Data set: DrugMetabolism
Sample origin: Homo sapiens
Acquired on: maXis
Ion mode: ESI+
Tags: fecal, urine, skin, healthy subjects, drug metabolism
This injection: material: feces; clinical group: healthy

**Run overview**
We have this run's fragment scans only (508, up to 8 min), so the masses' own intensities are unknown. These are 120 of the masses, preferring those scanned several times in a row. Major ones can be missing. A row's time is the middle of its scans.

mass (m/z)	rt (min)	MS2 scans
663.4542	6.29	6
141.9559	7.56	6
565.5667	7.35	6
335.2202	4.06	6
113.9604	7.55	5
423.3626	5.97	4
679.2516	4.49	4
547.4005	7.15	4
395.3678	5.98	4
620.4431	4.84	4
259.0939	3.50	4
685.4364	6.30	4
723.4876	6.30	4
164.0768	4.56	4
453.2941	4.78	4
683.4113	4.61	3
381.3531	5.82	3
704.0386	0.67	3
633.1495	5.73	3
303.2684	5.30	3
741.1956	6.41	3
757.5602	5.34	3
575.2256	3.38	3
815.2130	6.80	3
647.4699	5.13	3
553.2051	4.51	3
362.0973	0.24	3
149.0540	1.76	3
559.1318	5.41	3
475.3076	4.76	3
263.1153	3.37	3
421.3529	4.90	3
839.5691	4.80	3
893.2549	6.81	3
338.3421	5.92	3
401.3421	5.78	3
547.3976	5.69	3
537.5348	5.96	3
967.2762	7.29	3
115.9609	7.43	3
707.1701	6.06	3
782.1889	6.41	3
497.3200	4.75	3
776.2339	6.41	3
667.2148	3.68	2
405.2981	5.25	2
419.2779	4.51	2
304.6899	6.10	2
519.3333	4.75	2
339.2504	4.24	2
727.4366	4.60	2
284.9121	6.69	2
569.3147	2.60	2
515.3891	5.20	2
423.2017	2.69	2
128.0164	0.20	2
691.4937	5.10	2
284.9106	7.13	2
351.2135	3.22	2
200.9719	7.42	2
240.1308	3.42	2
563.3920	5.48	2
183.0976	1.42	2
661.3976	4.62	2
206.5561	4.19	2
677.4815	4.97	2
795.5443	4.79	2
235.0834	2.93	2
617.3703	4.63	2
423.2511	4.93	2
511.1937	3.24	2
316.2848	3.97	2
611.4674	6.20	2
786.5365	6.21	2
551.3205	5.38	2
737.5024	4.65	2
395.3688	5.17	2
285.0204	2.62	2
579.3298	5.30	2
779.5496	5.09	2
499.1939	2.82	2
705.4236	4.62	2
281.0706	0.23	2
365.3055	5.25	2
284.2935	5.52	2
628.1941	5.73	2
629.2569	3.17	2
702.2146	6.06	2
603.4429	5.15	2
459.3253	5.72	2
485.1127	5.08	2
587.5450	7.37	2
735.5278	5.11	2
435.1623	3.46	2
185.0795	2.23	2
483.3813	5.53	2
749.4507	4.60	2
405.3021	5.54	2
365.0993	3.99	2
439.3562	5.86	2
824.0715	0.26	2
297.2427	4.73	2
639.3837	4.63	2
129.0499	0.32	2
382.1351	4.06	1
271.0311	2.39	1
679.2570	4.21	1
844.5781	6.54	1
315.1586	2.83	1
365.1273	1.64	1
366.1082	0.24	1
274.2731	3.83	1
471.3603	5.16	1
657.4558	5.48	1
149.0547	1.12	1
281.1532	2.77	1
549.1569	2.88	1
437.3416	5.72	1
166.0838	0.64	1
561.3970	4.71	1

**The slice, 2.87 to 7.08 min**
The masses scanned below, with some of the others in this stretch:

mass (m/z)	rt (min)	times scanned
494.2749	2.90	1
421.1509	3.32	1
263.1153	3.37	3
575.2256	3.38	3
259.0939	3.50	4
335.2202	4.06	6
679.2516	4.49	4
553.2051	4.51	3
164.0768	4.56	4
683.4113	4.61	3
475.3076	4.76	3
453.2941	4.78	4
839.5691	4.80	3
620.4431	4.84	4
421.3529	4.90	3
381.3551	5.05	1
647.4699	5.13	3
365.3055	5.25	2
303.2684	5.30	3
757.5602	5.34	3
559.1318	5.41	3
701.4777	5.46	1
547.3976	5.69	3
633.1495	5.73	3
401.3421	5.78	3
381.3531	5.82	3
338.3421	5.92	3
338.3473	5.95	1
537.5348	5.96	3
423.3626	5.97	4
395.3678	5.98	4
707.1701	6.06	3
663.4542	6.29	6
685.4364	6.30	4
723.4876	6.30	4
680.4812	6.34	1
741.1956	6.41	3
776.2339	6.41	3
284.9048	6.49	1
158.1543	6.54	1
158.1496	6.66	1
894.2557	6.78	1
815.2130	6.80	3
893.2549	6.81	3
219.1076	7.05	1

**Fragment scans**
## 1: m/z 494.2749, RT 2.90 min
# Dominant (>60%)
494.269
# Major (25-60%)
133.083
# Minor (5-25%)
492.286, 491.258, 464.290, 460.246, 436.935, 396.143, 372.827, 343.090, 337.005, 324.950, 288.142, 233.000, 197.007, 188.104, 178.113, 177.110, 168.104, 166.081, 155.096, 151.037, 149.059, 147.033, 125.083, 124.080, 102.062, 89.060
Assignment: Best ion formula, uncertain: C26H40NO8+. Another ion of the same compound would help confirm this.

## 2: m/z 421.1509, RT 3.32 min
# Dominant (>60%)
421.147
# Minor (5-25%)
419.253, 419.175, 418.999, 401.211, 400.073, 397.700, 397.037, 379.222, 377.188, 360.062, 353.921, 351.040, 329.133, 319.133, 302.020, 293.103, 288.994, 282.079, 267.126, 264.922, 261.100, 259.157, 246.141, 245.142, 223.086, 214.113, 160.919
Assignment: Best ion formula, uncertain: C19H26NaO9+. Another ion of the same compound would help confirm this.

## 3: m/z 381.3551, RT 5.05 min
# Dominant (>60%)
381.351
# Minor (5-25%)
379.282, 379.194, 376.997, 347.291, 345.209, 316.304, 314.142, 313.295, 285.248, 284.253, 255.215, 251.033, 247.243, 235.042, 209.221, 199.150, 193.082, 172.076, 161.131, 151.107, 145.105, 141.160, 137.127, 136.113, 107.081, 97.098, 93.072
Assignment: Best ion formula, uncertain: C28H45+. This scan alone may not settle the call.

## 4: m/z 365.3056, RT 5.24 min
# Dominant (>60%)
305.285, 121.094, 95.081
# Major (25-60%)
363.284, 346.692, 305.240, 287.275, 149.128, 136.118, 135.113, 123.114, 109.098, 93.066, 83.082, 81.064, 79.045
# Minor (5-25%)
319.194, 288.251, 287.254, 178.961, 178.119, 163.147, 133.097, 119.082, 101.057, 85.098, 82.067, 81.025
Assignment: Best ion formula, uncertain: C23H41O3+.

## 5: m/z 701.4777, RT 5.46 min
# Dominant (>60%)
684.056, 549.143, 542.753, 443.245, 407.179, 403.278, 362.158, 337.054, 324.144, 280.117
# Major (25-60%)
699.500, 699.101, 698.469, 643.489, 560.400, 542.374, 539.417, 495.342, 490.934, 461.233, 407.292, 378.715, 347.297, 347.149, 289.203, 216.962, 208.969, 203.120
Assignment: Best ion formula, uncertain: C36H70NaO11+. This scan alone may not settle the call.

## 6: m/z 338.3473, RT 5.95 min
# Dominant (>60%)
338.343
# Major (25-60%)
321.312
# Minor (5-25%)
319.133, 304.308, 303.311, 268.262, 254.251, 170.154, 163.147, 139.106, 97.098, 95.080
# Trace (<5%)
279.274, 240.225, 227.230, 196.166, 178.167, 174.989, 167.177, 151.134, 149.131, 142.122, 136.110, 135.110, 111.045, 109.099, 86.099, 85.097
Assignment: Mass differences fit H2O + NH3 to 303.311, C3H9N to 279.274. Fragments with one fitting formula: 167.177 C12H23+, 111.045 C6H7O2+.

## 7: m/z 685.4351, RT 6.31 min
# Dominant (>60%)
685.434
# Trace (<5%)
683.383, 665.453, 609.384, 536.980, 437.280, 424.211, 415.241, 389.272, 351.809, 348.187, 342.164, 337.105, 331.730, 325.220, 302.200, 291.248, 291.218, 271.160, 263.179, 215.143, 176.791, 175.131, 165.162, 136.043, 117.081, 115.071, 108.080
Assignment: Composition C42H63NaO4P+; not identified further. Another ion of the same compound would help confirm this.

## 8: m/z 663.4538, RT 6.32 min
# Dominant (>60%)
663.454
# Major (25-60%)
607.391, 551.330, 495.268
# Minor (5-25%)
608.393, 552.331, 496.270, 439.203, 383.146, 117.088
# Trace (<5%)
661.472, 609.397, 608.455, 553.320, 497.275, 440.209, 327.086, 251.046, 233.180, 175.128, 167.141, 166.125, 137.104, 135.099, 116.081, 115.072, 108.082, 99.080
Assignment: [M+H]+ of Tris(2,4-di-tert-butylphenyl)phosphate (C42H63O4P); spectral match. CC(C)(C)c1ccc(OP(=O)(Oc2ccc(C(C)(C)C)cc2C(C)(C)C)Oc2ccc(C(C)(C)C)cc2C(C)(C)C)c(C(C)(C)C)c1.
Assigned peaks:
- 663.454: precursor
- 607.391: C38H56O4P+ (loss of C4H8)
- 551.330: C34H48O4P+
- 495.268: C30H40O4P+
- 439.203: C26H32O4P+

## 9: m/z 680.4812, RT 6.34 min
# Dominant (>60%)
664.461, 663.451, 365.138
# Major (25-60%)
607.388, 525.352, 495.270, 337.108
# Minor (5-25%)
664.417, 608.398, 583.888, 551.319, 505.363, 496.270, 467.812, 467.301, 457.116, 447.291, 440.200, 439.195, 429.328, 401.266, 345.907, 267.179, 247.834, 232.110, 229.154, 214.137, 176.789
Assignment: Elutes with scan 8, and the two masses fit one molecule, C42H63O4P, as [M+H]+ there and [M+NH4]+ here. The ion is then C42H67NO4P+.

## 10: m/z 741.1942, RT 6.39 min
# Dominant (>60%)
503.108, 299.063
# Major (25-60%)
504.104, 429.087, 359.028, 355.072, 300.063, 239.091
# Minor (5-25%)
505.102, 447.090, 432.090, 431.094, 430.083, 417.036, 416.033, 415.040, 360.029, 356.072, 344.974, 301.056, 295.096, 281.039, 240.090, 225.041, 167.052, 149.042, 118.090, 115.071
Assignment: Reads as siloxane background ion. Estimated probability 0.95.

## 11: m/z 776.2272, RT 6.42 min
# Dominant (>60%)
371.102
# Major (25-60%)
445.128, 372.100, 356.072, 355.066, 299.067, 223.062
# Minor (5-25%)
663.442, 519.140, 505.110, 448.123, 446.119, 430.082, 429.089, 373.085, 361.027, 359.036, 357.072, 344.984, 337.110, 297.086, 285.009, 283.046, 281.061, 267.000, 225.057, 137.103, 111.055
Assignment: Reads as siloxane background ion. This scan alone may not settle the call. Estimated probability 0.93.

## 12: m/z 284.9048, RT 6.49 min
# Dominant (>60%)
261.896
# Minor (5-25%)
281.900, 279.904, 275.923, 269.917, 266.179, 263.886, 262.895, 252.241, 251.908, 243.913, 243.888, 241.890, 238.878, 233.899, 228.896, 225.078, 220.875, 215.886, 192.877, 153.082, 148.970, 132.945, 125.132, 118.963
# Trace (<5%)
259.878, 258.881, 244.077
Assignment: Reads as inorganic or metal-containing ion. Estimated probability 0.80.

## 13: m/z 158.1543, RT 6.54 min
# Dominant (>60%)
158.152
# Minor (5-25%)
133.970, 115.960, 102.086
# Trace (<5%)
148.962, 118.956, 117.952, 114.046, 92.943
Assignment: Reads as inorganic or metal-containing ion. This scan alone may not settle the call. Estimated probability 0.73.

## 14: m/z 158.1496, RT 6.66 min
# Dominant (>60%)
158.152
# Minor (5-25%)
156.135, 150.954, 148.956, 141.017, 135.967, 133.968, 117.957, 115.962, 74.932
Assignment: Reads as inorganic or metal-containing ion. This scan alone may not settle the call. Estimated probability 0.73.

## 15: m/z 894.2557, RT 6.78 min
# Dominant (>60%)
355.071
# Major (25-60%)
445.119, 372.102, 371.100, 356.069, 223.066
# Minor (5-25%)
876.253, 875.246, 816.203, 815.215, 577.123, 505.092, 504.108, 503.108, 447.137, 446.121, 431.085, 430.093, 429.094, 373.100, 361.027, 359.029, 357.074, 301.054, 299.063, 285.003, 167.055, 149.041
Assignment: Reads as siloxane background ion. Estimated probability 0.95.

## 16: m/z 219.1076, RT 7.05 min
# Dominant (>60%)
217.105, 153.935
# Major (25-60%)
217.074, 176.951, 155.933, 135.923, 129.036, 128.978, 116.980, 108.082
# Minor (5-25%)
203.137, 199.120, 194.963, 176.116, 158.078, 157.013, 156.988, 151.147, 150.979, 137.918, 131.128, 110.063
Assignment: Fragments with one fitting formula: 131.128 C5H15N4+.

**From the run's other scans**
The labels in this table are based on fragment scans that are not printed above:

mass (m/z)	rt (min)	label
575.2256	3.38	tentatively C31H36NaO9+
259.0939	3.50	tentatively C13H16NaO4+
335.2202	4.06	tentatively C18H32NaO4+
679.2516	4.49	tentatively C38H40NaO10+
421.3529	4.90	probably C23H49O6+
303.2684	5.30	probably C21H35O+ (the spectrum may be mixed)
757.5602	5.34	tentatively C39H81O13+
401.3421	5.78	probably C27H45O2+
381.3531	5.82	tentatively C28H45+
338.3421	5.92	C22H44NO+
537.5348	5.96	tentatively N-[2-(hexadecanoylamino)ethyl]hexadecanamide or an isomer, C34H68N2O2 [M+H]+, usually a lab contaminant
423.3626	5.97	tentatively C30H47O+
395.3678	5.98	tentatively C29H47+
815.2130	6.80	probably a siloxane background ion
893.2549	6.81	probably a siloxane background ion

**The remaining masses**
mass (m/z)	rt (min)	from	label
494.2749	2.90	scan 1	tentatively C26H40NO8+
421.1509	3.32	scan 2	tentatively C19H26NaO9+
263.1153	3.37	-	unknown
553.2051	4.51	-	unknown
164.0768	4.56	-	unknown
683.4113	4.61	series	likely an ethoxylated polymer, one of a series 44.026 Da apart in neutral mass
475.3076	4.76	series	likely an ethoxylated polymer, one of a series 44.026 Da apart in neutral mass
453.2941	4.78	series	likely an ethoxylated polymer, one of a series 44.026 Da apart in neutral mass
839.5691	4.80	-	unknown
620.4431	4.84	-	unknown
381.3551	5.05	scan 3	tentatively C28H45+
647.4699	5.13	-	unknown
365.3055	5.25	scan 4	tentatively C23H41O3+
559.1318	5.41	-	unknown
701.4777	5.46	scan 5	tentatively C36H70NaO11+
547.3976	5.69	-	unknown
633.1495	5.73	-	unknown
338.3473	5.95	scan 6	unknown
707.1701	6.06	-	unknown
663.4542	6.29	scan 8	putatively Tris(2,4-di-tert-butylphenyl)phosphate, C42H63O4P [M+H]+, usually a lab contaminant
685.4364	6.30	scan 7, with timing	probably [M+Na]+ of the molecule that gives 663.4542 (putatively Tris(2,4-di-tert-butylphenyl)phosphate), usually a lab contaminant
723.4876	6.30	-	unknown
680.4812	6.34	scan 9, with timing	probably [M+NH4]+ of the molecule that gives 663.4542 (putatively Tris(2,4-di-tert-butylphenyl)phosphate), usually a lab contaminant
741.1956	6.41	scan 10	probably a siloxane background ion
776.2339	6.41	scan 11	probably a siloxane background ion
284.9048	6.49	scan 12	probably an inorganic or metal-containing ion
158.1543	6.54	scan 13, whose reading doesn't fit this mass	unknown
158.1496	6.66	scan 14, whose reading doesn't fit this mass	unknown
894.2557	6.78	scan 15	probably a siloxane background ion
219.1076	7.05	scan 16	unknown

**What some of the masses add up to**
- At 6.29 min, 3 masses probably come from one molecule, putatively Tris(2,4-di-tert-butylphenyl)phosphate (C42H63O4P), usually a lab contaminant: 663.4542 [M+H]+, 685.4364 [M+Na]+ and 680.4812 [M+NH4]+.